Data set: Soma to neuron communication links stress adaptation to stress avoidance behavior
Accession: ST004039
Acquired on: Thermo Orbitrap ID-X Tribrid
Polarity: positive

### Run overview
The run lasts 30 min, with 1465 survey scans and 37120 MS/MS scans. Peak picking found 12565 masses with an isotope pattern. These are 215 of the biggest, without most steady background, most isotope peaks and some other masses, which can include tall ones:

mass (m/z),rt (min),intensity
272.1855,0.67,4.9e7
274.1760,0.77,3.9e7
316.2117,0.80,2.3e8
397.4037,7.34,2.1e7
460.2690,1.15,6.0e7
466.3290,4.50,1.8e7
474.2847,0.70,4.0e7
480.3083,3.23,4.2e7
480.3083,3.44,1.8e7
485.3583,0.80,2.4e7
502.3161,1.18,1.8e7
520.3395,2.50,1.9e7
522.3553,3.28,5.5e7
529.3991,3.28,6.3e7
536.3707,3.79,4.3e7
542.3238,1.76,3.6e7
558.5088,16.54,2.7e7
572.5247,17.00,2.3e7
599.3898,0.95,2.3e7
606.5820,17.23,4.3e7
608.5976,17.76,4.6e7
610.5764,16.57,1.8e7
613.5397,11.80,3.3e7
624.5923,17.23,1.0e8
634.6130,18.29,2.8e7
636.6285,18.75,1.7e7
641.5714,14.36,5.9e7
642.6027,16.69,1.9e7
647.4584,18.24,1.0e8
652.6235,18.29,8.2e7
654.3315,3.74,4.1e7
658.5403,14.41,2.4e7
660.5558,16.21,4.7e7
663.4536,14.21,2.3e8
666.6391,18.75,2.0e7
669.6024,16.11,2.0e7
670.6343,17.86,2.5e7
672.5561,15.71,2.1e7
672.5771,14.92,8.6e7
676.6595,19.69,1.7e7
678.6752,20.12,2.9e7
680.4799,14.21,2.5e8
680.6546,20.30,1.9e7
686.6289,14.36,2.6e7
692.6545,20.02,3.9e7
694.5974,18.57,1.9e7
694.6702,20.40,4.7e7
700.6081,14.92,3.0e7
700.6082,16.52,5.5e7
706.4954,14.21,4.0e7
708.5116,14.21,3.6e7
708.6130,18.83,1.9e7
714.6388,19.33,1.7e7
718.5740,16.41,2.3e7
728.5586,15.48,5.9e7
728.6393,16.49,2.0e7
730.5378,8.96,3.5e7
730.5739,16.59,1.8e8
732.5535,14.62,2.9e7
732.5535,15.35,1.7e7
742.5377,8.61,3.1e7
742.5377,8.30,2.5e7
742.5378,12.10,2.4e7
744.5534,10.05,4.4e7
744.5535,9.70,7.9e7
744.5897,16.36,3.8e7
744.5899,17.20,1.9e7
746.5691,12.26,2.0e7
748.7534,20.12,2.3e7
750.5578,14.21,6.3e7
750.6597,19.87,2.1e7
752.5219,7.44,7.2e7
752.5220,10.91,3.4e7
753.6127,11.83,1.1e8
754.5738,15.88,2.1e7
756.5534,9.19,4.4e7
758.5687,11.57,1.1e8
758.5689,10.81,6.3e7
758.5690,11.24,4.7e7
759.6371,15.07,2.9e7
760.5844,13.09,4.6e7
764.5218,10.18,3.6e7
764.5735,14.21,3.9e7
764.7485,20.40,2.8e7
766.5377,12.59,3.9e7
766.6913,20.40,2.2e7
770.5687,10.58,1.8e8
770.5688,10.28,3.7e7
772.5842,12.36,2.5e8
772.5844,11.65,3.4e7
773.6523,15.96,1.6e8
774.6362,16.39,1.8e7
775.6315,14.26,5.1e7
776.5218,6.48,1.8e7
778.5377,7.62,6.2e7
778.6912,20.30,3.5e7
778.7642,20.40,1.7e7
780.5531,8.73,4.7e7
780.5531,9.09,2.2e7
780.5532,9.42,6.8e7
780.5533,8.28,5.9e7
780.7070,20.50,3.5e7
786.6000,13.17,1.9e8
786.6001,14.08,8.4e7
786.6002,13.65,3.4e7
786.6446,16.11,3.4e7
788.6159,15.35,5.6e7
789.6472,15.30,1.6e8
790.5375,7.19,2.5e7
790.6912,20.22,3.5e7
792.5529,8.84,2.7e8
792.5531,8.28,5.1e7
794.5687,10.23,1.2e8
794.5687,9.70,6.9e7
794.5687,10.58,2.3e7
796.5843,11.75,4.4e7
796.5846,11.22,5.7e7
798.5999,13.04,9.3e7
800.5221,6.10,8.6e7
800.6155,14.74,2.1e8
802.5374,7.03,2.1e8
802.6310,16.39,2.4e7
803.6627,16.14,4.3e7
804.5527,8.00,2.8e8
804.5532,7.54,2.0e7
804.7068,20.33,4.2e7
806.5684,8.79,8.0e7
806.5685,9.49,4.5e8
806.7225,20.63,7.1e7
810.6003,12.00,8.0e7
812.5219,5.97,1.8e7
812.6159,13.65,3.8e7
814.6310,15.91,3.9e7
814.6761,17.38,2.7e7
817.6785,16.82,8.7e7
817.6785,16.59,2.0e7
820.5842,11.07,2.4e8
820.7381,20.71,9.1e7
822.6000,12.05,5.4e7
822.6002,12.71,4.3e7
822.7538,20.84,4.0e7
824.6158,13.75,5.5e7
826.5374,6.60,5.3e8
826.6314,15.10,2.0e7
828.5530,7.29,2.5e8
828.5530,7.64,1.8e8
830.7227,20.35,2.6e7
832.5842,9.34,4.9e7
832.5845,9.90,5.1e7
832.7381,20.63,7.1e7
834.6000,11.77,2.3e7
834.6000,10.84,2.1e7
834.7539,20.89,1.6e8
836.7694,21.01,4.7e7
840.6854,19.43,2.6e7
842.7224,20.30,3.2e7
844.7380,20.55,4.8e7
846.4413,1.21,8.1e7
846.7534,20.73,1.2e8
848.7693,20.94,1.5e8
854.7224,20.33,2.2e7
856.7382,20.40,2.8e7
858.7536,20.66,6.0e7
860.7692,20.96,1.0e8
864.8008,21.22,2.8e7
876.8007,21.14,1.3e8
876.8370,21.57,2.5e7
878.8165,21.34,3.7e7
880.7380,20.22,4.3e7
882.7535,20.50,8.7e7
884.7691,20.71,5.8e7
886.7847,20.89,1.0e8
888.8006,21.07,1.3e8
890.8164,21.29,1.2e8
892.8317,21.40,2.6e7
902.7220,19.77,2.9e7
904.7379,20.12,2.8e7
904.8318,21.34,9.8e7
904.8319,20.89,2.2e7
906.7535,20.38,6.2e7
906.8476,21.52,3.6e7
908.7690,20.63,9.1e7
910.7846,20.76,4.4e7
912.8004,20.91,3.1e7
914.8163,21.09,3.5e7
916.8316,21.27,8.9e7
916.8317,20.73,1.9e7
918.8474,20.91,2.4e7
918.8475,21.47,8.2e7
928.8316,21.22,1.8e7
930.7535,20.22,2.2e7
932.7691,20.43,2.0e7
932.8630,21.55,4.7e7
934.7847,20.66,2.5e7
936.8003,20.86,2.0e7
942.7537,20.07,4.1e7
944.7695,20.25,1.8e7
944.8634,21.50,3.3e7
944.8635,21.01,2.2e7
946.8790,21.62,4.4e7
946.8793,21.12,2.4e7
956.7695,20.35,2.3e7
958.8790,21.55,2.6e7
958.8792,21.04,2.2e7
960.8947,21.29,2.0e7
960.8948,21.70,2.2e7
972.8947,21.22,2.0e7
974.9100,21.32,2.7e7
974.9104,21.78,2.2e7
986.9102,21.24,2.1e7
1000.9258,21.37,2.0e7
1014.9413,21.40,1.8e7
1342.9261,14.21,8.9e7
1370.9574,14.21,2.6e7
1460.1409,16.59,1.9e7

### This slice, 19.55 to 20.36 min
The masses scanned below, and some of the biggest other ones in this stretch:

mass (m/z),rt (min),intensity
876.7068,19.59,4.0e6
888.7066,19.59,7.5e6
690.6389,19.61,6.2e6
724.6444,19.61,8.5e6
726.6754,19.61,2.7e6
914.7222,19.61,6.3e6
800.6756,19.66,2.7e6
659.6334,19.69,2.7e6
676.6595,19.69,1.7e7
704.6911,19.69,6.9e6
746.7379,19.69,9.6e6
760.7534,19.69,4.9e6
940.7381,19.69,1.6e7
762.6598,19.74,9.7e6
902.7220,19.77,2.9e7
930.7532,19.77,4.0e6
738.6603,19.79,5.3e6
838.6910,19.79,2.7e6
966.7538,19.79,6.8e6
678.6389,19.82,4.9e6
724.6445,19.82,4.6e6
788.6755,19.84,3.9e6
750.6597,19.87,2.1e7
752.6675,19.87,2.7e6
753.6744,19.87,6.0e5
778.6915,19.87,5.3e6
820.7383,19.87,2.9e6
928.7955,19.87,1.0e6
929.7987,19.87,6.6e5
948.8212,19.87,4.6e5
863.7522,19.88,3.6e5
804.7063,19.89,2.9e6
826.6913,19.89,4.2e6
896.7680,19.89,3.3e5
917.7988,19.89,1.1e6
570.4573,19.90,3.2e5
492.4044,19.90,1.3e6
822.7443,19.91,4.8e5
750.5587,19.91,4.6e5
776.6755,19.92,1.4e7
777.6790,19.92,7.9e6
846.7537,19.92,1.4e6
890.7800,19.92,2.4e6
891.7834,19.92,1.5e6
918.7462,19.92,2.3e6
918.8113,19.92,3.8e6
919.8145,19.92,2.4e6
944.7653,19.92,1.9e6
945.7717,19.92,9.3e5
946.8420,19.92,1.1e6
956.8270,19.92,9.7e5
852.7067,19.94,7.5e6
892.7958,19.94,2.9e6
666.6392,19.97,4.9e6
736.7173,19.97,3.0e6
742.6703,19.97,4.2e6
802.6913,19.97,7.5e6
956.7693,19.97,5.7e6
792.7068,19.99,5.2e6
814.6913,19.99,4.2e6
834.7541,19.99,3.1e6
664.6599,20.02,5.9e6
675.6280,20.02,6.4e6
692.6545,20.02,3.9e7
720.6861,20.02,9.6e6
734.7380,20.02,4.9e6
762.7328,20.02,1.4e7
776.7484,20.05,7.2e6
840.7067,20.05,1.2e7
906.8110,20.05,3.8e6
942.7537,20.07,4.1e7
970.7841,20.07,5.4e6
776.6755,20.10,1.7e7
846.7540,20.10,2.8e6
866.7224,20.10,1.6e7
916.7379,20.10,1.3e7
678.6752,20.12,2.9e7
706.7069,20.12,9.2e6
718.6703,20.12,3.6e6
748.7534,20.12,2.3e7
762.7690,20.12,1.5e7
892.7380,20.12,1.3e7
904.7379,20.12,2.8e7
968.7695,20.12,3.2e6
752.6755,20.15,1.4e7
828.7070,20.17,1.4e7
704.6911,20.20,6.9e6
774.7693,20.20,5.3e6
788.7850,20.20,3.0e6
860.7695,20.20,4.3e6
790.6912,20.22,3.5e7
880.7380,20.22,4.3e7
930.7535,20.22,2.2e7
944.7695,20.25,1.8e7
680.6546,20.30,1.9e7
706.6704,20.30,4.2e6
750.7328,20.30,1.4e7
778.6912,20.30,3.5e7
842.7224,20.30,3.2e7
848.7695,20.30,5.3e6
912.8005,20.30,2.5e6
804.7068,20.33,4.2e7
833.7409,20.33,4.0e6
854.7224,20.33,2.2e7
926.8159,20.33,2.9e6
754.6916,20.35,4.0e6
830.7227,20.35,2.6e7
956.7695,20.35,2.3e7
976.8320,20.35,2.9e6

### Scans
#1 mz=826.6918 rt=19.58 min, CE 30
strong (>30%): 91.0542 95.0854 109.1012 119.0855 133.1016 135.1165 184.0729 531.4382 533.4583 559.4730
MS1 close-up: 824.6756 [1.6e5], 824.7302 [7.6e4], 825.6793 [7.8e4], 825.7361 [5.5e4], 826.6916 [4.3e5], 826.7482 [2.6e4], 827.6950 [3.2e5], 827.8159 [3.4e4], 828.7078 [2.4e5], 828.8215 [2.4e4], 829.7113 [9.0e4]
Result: Low-mass fragments fit 135.1165 C10H15+, 119.0855 C9H11+, 109.1012 C8H13+, 95.0854 C7H11+, 91.0542 C7H7+. No formula scored well. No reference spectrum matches. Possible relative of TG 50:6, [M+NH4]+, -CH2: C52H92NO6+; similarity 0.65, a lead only.

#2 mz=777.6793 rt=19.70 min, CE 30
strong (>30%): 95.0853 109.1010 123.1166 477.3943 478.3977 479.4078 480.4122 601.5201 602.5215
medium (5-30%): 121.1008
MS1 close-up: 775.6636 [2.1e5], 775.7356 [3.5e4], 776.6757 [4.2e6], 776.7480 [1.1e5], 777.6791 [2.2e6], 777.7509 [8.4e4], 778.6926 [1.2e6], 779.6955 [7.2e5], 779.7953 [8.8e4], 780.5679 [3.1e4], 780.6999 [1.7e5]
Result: The ion is C48H90NO6+. The selected precursor is its M+1 isotope peak.

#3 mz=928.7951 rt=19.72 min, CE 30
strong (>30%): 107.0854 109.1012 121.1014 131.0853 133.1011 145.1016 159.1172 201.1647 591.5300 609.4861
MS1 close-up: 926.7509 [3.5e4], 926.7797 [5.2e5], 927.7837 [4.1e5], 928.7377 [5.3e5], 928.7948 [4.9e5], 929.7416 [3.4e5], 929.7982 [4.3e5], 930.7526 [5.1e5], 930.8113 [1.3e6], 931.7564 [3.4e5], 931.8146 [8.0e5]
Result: Low-mass fragments fit 133.1011 C10H13+, 131.0853 C10H11+, 109.1012 C8H13+, 107.0854 C8H11+. No formula scored well. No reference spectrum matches. The spectrum may be mixed.

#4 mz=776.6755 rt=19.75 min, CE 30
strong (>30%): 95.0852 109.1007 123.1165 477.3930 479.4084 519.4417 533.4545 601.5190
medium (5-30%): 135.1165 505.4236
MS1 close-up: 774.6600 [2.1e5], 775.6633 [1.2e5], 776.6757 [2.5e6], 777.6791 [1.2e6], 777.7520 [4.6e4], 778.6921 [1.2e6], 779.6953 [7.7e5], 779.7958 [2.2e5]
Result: Lipid: TG 45:3 (C48H86O6, [M+NH4]+).
Peak formulas, by exact mass:
- 95.0852 C7H11+
- 109.1007 C8H13+
- 123.1165 C9H15+
- 135.1165 C10H15+
- 477.3930 C30H53O4+
- 479.4084 C30H55O4+
- 505.4236 C32H57O4+
- 533.4545 C34H61O4+
- 601.5190 C39H69O4+

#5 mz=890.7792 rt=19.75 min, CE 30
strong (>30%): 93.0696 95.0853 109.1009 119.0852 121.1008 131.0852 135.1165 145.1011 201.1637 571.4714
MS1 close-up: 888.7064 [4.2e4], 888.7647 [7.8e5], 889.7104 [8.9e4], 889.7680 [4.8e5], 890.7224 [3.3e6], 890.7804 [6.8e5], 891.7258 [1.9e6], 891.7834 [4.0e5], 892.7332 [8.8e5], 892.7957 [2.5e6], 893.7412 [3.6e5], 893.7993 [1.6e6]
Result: Ion formula probably C55H104NO7+. (p = 0.54) The spectrum may be mixed.
Peak formulas, by exact mass:
- 93.0696 C7H9+
- 95.0853 C7H11+
- 109.1009 C8H13+
- 119.0852 C9H11+
- 121.1008 C9H13+
- 131.0852 C10H11+
- 135.1165 C10H15+
- 145.1011 C11H13+
- 201.1637 C15H21+

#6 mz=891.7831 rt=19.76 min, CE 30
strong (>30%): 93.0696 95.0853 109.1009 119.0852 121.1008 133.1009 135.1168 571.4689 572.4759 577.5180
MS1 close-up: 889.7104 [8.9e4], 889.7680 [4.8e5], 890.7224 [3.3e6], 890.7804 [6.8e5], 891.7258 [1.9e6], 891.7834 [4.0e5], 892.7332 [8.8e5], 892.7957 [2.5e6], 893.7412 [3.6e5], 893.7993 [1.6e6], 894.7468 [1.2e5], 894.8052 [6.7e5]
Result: Low-mass fragments fit 135.1168 C10H15+, 133.1009 C10H13+, 121.1008 C9H13+, 119.0852 C9H11+, 109.1009 C8H13+, 95.0853 C7H11+, 93.0696 C7H9+. No formula scored well. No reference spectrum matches. The spectrum may be mixed.

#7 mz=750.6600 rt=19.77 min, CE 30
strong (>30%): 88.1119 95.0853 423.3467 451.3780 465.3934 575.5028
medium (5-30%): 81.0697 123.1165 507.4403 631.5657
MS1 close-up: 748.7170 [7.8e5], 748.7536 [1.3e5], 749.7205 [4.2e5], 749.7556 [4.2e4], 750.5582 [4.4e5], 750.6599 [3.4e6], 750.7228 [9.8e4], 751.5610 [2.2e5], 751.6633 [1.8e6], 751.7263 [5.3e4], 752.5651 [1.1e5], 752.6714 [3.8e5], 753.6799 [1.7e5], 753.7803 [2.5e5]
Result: The ion is C46H88NO6+. (p = 1.00).
Peak formulas, by exact mass:
- 81.0697 C6H9+
- 95.0853 C7H11+
- 123.1165 C9H15+
- 423.3467 C26H47O4+
- 451.3780 C28H51O4+
- 465.3934 C29H53O4+
- 507.4403 C32H59O4+
- 575.5028 C37H67O4+
- 631.5657 C41H75O4+

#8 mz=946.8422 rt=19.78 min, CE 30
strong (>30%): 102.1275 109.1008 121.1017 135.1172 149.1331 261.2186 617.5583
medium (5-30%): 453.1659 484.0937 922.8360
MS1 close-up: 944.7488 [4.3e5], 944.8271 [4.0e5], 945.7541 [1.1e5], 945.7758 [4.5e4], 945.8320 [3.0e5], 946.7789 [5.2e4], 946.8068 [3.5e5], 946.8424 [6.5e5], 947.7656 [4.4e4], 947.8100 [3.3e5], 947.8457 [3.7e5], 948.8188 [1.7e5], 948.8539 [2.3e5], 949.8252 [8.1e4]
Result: Ion formula probably C59H112NO7+. (p = 0.67).
Peak formulas, by exact mass:
- 109.1008 C8H13+
- 121.1017 C9H13+
- 135.1172 C10H15+
- 149.1331 C11H17+

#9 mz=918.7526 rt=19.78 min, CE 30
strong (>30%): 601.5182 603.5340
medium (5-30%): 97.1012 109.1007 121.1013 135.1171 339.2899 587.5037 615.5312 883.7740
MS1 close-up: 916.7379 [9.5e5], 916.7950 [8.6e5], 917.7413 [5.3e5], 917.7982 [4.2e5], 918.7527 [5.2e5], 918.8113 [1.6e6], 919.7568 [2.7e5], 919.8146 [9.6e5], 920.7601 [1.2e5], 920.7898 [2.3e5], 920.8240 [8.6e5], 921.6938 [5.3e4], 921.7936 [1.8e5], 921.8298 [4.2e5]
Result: Ion formula probably C59H100NO6+. The spectrum may be mixed.
Peak formulas, by exact mass:
- 97.1012 C7H13+
- 109.1007 C8H13+
- 121.1013 C9H13+
- 135.1171 C10H15+
- 587.5037 C38H67O4+
- 601.5182 C39H69O4+
- 603.5340 C39H71O4+

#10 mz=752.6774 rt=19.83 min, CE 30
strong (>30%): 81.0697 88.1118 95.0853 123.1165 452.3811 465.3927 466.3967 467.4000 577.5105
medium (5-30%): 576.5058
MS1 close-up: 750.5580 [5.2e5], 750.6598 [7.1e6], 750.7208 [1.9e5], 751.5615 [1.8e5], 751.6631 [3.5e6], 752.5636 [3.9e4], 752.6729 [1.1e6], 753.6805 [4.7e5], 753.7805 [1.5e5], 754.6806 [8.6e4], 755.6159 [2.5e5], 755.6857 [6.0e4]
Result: Ion formula probably C46H90NO6+. This scan alone may not settle the call.

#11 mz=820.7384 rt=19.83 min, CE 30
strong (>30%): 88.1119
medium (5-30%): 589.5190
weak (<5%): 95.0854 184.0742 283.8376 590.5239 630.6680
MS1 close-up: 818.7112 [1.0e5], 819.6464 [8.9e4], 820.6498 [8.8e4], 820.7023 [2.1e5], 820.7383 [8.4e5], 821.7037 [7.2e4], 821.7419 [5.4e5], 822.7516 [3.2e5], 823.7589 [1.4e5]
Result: The ion is C51H98NO6+. (p = 0.99).
Peak formulas, by exact mass:
- 589.5190 C38H69O4+

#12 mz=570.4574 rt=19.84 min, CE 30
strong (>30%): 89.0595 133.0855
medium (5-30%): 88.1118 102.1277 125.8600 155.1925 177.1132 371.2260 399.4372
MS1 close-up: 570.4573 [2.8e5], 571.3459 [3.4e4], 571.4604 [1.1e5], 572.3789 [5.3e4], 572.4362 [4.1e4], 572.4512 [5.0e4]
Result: The ion is C29H64NO9+. (p = 0.97).
Peak formulas, by exact mass:
- 89.0595 C4H9O2+
- 133.0855 C6H13O3+
- 371.2260 C16H35O9+

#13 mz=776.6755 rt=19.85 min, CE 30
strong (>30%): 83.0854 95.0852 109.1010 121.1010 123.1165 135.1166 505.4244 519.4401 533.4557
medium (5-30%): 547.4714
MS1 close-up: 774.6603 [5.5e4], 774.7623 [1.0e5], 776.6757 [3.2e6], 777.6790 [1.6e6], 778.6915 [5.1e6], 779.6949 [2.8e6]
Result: Lipid: TG 45:3 (C48H86O6, [M+NH4]+).
Peak formulas, by exact mass:
- 83.0854 C6H11+
- 95.0852 C7H11+
- 109.1010 C8H13+
- 121.1010 C9H13+
- 123.1165 C9H15+
- 135.1166 C10H15+
- 505.4244 C32H57O4+
- 519.4401 C33H59O4+
- 533.4557 C34H61O4+
- 547.4714 C35H63O4+

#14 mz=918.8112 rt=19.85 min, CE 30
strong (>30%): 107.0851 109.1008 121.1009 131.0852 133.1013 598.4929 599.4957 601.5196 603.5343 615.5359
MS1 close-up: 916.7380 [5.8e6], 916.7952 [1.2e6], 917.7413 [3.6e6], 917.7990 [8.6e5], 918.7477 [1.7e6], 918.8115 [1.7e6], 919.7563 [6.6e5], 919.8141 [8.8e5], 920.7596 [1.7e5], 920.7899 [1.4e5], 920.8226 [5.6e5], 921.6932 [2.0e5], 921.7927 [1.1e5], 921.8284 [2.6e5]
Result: Ion formula probably C57H108NO7+. (p = 0.58).
Peak formulas, by exact mass:
- 107.0851 C8H11+
- 109.1008 C8H13+
- 121.1009 C9H13+
- 131.0852 C10H11+
- 133.1013 C10H13+
- 603.5343 C39H71O4+

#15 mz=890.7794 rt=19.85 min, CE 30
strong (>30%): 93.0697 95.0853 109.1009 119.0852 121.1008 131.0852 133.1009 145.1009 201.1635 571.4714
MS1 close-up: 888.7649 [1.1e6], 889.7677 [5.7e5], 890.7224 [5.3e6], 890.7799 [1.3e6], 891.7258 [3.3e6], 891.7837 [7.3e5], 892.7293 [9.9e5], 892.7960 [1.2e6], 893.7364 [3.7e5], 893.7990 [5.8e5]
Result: Ion formula probably C55H104NO7+. (p = 0.54) The spectrum may be mixed.
Peak formulas, by exact mass:
- 93.0697 C7H9+
- 95.0853 C7H11+
- 109.1009 C8H13+
- 119.0852 C9H11+
- 121.1008 C9H13+
- 131.0852 C10H11+
- 133.1009 C10H13+
- 145.1009 C11H13+
- 201.1635 C15H21+

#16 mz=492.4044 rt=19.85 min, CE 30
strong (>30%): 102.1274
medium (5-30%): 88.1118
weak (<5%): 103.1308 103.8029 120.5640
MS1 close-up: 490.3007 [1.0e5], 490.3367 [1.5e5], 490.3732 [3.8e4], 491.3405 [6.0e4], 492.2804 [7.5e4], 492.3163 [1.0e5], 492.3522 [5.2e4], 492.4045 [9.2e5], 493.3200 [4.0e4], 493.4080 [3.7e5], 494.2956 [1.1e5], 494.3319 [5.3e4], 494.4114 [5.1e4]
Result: Ion formula probably C30H54NO4+. (p = 0.71).
Peak formulas, by exact mass:
- 88.1118 C5H14N+
- 102.1274 C6H16N+

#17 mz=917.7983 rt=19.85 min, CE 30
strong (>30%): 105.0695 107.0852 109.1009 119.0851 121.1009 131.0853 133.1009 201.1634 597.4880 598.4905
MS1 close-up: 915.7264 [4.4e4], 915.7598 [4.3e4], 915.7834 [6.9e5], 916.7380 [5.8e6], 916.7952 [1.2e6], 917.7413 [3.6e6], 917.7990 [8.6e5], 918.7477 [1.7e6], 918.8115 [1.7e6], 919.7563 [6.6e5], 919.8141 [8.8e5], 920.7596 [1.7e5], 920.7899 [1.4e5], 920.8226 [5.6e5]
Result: Ion formula probably C57H106NO7+. The selected precursor is its M+1 isotope peak. (p = 0.70) The spectrum may be mixed.

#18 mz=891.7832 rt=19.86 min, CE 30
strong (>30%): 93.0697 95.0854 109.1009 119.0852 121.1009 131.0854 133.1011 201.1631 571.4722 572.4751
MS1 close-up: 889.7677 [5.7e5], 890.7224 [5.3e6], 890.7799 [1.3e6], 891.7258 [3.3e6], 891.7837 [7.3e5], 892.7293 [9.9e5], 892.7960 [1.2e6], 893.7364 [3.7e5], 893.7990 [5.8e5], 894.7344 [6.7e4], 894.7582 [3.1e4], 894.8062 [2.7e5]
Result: Ion formula probably C55H104NO7+. The selected precursor is its M+1 isotope peak. (p = 0.86) The spectrum may be mixed.

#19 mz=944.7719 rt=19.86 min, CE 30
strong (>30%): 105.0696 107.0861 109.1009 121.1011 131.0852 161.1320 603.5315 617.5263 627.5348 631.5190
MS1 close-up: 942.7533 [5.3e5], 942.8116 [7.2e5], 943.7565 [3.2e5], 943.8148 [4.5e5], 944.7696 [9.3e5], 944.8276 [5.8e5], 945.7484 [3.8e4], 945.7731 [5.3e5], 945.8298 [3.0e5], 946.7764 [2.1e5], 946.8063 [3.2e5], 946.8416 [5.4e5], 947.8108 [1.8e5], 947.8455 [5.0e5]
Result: Ion formula probably C61H102NO6+. This scan alone may not settle the call. (p = 0.74).
Peak formulas, by exact mass:
- 105.0696 C8H9+
- 107.0861 C8H11+
- 109.1009 C8H13+
- 121.1011 C9H13+
- 131.0852 C10H11+
- 161.1320 C12H17+
- 617.5263 C43H69O2+
- 627.5348 C41H71O4+

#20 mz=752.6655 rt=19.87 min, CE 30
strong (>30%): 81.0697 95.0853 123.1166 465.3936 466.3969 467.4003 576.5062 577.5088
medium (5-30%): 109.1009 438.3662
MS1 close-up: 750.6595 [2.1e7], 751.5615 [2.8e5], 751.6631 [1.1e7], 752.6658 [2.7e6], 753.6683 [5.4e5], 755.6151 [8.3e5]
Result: Low-mass fragments fit 123.1166 C9H15+, 109.1009 C8H13+, 95.0853 C7H11+, 81.0697 C6H9+. No formula scored well. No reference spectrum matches.

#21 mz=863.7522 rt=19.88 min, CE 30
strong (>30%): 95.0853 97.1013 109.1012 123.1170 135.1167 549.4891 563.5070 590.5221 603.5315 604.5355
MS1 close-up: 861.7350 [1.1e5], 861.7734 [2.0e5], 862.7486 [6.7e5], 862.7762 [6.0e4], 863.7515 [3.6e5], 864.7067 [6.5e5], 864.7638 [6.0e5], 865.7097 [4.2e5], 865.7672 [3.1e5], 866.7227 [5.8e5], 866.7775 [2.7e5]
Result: Ion formula probably C53H100NO7+. The selected precursor is its M+1 isotope peak.

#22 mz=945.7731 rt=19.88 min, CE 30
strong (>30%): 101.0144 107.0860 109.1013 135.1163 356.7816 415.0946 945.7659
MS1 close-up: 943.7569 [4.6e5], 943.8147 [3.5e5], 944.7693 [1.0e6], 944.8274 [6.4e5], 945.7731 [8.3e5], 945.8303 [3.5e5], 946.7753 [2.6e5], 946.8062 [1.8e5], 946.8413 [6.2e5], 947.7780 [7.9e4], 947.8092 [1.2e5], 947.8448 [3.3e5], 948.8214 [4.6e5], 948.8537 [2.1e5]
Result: Ion formula probably C61H102NO6+.

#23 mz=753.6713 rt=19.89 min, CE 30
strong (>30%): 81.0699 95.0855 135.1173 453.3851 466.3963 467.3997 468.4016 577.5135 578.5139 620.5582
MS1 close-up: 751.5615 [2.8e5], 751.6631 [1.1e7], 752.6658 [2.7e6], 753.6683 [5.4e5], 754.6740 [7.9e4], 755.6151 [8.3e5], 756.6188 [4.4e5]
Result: The ion is C45H89N2O6+. Another ion of the same compound would help confirm this. (p = 0.97).
Peak formulas, by exact mass:
- 81.0699 C6H9+
- 95.0855 C7H11+
- 135.1173 C10H15+
- 577.5135 C32H69N2O6+
- 578.5139 C36H68NO4+
- 620.5582 C39H74NO4+

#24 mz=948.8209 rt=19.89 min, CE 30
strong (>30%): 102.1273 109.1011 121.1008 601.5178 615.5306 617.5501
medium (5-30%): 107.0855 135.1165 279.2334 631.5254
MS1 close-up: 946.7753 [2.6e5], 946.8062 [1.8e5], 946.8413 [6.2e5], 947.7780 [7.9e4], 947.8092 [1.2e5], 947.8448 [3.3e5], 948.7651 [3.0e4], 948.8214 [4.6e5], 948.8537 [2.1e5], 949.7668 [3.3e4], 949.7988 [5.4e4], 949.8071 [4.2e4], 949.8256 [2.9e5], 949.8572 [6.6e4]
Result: Low-mass fragments fit 135.1165 C10H15+, 121.1008 C9H13+, 109.1011 C8H13+, 107.0855 C8H11+, 102.1273 C6H16N+. No formula scored well. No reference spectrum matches.

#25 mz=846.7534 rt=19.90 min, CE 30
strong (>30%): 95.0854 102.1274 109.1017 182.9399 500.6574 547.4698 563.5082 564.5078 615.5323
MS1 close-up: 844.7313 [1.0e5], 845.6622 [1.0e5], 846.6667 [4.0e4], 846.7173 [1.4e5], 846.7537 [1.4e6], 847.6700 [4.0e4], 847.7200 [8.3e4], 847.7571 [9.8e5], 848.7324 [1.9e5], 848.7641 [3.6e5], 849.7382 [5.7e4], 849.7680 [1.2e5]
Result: The ion is C53H100NO6+. (p = 0.98). Likely class: Glycerolipids.
Peak formulas, by exact mass:
- 95.0854 C7H11+
- 109.1017 C8H13+
- 547.4698 C35H63O4+
- 615.5323 C40H71O4+

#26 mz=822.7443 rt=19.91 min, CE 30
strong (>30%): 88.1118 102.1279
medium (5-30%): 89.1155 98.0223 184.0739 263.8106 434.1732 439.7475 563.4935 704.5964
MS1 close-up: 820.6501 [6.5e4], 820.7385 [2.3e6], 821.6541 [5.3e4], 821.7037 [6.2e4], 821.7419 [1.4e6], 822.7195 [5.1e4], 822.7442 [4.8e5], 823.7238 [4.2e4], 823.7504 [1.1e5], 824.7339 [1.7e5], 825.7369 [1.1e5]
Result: Ion formula probably C51H98NO6+. The selected precursor is its M+2 isotope peak. (p = 0.78)

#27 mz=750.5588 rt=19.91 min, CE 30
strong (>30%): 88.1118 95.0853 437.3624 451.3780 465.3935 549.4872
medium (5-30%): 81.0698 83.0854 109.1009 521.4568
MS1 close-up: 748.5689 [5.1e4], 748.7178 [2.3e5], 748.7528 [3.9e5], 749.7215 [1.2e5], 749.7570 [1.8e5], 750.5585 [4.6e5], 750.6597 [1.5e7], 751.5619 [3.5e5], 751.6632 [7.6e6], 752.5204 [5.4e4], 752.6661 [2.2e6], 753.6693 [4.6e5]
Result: Low-mass fragments fit 109.1009 C8H13+, 95.0853 C7H11+, 88.1118 C5H14N+, 83.0854 C6H11+, 81.0698 C6H9+. No formula scored well. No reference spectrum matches. The spectrum may be mixed.

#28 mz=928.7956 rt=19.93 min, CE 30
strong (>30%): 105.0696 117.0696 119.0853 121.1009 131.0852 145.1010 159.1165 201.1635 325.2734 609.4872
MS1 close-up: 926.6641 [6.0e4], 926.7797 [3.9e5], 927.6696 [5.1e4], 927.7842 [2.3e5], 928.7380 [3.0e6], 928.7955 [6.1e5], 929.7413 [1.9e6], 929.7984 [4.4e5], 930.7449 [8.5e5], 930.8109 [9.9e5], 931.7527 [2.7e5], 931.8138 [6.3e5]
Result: Low-mass fragments fit 159.1165 C12H15+, 145.1010 C11H13+, 131.0852 C10H11+, 121.1009 C9H13+, 119.0853 C9H11+, 117.0696 C9H9+, 105.0696 C8H9+. No formula scored well. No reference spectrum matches. The spectrum may be mixed.

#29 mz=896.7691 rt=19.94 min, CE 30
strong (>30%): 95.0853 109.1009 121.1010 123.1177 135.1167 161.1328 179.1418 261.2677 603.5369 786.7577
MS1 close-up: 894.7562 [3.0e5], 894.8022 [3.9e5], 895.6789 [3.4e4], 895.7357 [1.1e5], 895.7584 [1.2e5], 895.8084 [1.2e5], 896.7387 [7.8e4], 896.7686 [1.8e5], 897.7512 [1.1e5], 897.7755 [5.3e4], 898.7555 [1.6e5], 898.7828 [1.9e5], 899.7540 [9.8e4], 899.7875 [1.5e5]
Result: Ion formula probably C57H102NO6+. (p = 0.80).
Peak formulas, by exact mass:
- 95.0853 C7H11+
- 109.1009 C8H13+
- 121.1010 C9H13+
- 135.1167 C10H15+
- 161.1328 C12H17+
- 179.1418 C12H19O+
- 603.5369 C42H69NO+•
- 786.7577 C56H98O+•

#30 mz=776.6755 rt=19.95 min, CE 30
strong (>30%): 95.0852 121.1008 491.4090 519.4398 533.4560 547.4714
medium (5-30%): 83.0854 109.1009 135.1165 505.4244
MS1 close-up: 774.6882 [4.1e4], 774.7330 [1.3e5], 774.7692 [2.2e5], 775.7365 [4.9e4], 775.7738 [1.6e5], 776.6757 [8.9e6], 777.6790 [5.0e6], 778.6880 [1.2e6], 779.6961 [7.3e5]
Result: [M+NH4]+ of TG 45:3, C48H86O6 (rule-based lipid annotation). Only the total of carbons and double bonds is known.
Peak formulas, by exact mass:
- 83.0854 C6H11+
- 95.0852 C7H11+
- 109.1009 C8H13+
- 121.1008 C9H13+
- 135.1165 C10H15+
- 491.4090 C31H55O4+
- 505.4244 C32H57O4+
- 519.4398 C33H59O4+
- 533.4560 C34H61O4+
- 547.4714 C35H63O4+

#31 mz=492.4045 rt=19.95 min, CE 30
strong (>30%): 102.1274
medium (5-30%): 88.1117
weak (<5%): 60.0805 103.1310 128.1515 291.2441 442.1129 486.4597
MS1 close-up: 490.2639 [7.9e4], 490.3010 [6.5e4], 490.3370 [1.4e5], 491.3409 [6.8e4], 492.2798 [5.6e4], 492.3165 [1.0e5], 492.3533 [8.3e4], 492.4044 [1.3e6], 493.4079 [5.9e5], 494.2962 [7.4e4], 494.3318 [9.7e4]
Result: Ion formula probably C30H54NO4+. (p = 0.65).
Peak formulas, by exact mass:
- 88.1117 C5H14N+
- 102.1274 C6H16N+

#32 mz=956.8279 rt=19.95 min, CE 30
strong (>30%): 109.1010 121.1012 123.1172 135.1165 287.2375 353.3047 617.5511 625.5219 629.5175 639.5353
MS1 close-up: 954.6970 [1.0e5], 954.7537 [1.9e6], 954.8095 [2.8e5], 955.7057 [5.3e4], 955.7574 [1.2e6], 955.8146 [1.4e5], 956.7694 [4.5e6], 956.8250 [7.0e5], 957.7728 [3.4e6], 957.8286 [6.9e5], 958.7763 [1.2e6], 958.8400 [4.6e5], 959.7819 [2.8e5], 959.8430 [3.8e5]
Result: Low-mass fragments fit 135.1165 C10H15+, 121.1012 C9H13+, 109.1010 C8H13+. No formula scored well. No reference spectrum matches. The spectrum may be mixed.

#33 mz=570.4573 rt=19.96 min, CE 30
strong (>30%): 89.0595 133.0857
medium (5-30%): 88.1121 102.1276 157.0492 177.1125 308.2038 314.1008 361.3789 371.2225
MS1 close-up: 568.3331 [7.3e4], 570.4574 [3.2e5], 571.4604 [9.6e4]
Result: The ion is C29H64NO9+. (p = 0.97).
Peak formulas, by exact mass:
- 89.0595 C4H9O2+
- 133.0857 C6H13O3+
- 157.0492 C7H9O4+
- 177.1125 C8H17O4+

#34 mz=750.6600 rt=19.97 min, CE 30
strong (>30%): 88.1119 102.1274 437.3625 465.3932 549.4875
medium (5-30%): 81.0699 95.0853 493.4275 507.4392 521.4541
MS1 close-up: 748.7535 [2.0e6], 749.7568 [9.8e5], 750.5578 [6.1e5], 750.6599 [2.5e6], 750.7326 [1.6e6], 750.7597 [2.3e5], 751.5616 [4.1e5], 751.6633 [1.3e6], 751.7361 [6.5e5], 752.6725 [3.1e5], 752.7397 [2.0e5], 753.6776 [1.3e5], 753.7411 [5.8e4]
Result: The ion is C46H88NO6+. (p = 0.97). Likely class: Glycerolipids.
Peak formulas, by exact mass:
- 81.0699 C6H9+
- 95.0853 C7H11+
- 437.3625 C27H49O4+
- 465.3932 C29H53O4+
- 507.4392 C32H59O4+
- 521.4541 C33H61O4+
- 549.4875 C35H65O4+

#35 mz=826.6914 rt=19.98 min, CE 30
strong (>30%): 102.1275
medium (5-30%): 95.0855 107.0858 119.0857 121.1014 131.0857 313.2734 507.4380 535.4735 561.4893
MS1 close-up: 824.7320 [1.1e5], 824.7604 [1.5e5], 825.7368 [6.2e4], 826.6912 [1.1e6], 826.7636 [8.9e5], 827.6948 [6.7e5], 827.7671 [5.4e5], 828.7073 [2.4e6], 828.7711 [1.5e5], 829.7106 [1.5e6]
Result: The ion is C52H92NO6+. (p = 0.98).
Peak formulas, by exact mass:
- 95.0855 C7H11+
- 107.0858 C8H11+
- 119.0857 C9H11+
- 121.1014 C9H13+
- 131.0857 C10H11+
- 313.2734 C19H37O3+
- 535.4735 C37H61NO+•
- 561.4893 C39H63NO+•

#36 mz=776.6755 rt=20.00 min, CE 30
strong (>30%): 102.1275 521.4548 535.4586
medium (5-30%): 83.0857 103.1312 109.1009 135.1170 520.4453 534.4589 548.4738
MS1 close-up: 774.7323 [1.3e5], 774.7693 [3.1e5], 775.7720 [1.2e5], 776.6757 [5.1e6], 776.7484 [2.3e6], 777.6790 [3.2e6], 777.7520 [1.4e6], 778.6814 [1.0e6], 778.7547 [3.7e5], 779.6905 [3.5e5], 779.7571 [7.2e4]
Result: The ion is C48H90NO6+. (p = 0.92). Likely class: Glycerolipids.
Peak formulas, by exact mass:
- 83.0857 C6H11+
- 109.1009 C8H13+
- 135.1170 C10H15+
- 521.4548 C33H61O4+
- 535.4586 C33H61NO4+•

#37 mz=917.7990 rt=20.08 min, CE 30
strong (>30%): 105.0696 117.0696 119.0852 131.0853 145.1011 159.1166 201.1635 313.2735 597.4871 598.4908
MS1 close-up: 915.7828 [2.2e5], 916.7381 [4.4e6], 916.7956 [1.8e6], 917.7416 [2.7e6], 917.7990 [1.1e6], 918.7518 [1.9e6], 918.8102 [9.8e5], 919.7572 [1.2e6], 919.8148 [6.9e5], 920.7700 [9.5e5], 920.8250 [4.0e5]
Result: Ion formula probably C57H106NO7+. The selected precursor is its M+1 isotope peak. (p = 0.89) The spectrum may be mixed.

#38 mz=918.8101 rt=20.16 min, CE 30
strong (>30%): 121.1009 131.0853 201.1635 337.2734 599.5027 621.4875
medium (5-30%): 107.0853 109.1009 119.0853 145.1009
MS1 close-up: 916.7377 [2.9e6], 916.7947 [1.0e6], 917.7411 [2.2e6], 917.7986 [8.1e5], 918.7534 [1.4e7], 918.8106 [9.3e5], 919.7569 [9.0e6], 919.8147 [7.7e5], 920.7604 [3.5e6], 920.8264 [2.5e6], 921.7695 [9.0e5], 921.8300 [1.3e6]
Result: Low-mass fragments fit 145.1009 C11H13+, 131.0853 C10H11+, 121.1009 C9H13+, 119.0853 C9H11+, 109.1009 C8H13+, 107.0853 C8H11+. No formula scored well. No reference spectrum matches. The spectrum may be mixed.

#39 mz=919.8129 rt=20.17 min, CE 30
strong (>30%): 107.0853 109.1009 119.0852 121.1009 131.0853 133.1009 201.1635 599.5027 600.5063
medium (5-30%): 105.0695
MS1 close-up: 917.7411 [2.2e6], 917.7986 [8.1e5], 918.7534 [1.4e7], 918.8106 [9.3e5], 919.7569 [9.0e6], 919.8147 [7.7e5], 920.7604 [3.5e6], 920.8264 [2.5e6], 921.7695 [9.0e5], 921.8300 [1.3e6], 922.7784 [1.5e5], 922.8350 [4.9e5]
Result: Low-mass fragments fit 133.1009 C10H13+, 131.0853 C10H11+, 121.1009 C9H13+, 119.0852 C9H11+, 109.1009 C8H13+, 107.0853 C8H11+, 105.0695 C8H9+. No formula scored well. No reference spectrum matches. The spectrum may be mixed.

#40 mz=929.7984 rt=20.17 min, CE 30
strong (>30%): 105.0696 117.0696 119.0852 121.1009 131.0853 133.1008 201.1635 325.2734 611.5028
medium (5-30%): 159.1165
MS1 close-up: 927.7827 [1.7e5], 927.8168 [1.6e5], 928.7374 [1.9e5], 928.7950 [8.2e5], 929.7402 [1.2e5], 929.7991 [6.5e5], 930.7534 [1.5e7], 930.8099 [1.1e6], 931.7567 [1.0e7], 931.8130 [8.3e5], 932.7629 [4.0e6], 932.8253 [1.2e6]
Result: Low-mass fragments fit 159.1165 C12H15+, 133.1008 C10H13+, 131.0853 C10H11+, 121.1009 C9H13+, 119.0852 C9H11+, 117.0696 C9H9+, 105.0696 C8H9+. No formula scored well. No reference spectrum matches.

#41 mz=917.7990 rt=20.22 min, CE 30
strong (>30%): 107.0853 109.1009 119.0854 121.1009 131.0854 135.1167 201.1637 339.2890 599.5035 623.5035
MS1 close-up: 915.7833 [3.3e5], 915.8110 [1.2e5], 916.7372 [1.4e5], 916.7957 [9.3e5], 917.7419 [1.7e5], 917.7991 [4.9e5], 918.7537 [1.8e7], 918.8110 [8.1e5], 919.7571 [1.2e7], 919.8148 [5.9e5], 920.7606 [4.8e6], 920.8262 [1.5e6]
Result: Ion formula probably C57H106NO7+.

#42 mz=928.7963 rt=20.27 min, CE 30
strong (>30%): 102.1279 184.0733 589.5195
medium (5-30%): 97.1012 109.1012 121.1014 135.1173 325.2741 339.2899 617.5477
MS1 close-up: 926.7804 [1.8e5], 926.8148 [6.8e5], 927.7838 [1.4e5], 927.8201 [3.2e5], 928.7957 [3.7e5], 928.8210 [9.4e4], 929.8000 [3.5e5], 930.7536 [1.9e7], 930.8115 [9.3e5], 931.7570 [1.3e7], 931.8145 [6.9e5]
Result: Low-mass fragments fit 109.1012 C8H13+, 102.1279 C6H16N+, 97.1012 C7H13+. No formula scored well. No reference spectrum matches.

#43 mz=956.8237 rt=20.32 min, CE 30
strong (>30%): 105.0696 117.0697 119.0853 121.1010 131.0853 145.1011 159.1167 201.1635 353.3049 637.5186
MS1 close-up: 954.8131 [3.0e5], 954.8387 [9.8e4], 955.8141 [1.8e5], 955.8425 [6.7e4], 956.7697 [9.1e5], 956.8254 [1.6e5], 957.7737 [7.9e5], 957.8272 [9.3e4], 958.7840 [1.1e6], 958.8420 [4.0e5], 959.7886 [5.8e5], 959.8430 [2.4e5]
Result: Low-mass fragments fit 159.1167 C12H15+, 145.1011 C11H13+, 131.0853 C10H11+, 121.1010 C9H13+, 119.0853 C9H11+, 117.0697 C9H9+, 105.0696 C8H9+. No formula scored well. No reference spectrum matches. The spectrum may be mixed.

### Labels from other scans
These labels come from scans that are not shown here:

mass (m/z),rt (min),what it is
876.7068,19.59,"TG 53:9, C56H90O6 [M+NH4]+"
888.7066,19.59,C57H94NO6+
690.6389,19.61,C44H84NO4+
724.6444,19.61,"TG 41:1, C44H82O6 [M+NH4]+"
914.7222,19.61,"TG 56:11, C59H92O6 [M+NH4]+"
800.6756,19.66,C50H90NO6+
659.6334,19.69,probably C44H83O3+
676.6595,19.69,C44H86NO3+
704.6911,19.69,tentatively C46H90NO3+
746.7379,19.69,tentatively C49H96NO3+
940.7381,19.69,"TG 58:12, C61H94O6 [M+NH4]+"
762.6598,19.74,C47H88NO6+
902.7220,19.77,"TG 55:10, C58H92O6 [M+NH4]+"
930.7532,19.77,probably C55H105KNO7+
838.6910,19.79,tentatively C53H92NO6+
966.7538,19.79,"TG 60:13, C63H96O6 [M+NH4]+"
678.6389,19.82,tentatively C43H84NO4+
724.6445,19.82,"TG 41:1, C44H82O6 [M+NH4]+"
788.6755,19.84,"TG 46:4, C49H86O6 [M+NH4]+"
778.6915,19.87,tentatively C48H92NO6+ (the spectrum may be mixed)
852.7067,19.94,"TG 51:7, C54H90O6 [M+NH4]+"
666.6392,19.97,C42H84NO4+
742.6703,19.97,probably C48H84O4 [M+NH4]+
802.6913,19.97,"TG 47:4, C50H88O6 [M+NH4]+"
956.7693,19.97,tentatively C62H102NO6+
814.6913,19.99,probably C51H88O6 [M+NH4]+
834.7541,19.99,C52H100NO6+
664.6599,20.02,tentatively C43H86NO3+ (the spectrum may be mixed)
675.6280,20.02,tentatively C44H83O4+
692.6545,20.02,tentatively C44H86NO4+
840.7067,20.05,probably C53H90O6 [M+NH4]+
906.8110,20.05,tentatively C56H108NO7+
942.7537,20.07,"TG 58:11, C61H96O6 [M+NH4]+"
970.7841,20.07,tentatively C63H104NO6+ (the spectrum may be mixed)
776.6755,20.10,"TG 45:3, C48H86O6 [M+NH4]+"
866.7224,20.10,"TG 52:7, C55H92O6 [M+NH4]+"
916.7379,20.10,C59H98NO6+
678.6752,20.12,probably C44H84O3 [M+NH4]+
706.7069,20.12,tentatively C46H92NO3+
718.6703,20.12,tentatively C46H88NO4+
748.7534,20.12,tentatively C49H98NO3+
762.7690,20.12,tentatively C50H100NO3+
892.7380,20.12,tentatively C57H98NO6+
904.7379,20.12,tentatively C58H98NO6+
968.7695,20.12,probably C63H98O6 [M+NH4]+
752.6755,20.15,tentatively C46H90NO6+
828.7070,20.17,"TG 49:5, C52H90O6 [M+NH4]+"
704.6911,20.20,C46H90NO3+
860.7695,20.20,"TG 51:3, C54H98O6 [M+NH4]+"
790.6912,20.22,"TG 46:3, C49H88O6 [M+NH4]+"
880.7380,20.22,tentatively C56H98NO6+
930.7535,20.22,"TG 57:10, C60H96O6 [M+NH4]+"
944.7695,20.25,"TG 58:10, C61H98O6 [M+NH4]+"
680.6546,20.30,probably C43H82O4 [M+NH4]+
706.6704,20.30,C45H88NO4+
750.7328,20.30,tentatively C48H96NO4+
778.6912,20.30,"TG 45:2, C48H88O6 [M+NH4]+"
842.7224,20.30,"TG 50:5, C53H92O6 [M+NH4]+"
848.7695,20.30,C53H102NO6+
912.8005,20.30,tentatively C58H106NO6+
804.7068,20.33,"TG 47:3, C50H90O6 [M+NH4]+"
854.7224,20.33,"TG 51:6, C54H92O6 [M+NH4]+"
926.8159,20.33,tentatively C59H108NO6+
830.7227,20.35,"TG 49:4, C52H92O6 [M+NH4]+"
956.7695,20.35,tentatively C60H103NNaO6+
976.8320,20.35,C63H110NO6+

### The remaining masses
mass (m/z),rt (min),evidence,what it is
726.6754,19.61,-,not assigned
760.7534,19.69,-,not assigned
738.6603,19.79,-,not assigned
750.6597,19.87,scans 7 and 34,C46H88NO6+
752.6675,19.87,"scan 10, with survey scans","probably an isotope peak of 750.6597, and not the ion that its scan alone suggests"
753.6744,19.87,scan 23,probably C45H89N2O6+
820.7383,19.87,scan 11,C51H98NO6+
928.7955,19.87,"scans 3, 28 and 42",not assigned
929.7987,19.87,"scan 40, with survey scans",probably an isotope peak of 928.7955
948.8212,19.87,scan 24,not assigned
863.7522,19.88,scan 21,perhaps an isotope peak of C53H100NO7+
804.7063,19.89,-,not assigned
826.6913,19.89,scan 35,C52H92NO6+
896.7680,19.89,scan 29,tentatively C57H102NO6+
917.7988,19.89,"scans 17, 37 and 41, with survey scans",probably an isotope peak of 916.7953
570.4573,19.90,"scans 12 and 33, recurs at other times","C29H64NO9+ (perhaps background, or a peak's tail)"
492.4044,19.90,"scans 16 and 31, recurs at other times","tentatively C30H54NO4+ (perhaps background, or a peak's tail)"
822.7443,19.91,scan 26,perhaps an isotope peak of C51H98NO6+
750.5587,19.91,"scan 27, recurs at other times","not assigned (perhaps background, or a peak's tail)"
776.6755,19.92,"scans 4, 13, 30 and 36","TG 45:3, C48H86O6 [M+NH4]+"
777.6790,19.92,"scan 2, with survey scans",probably an isotope peak of 776.6755
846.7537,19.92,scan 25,C53H100NO6+
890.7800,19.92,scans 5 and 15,tentatively C55H104NO7+ (the spectrum may be mixed)
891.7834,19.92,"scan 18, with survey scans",probably an isotope peak of 890.7800
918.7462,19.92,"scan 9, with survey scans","probably an isotope peak of 916.7379, and not the ion that its scan alone suggests"
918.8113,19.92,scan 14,tentatively C57H108NO7+
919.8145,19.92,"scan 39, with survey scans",probably an isotope peak of 918.8113
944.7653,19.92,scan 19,tentatively C61H102NO6+
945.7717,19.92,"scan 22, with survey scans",probably an isotope peak of 944.7653
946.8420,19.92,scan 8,tentatively C59H112NO7+
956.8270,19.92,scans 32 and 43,not assigned
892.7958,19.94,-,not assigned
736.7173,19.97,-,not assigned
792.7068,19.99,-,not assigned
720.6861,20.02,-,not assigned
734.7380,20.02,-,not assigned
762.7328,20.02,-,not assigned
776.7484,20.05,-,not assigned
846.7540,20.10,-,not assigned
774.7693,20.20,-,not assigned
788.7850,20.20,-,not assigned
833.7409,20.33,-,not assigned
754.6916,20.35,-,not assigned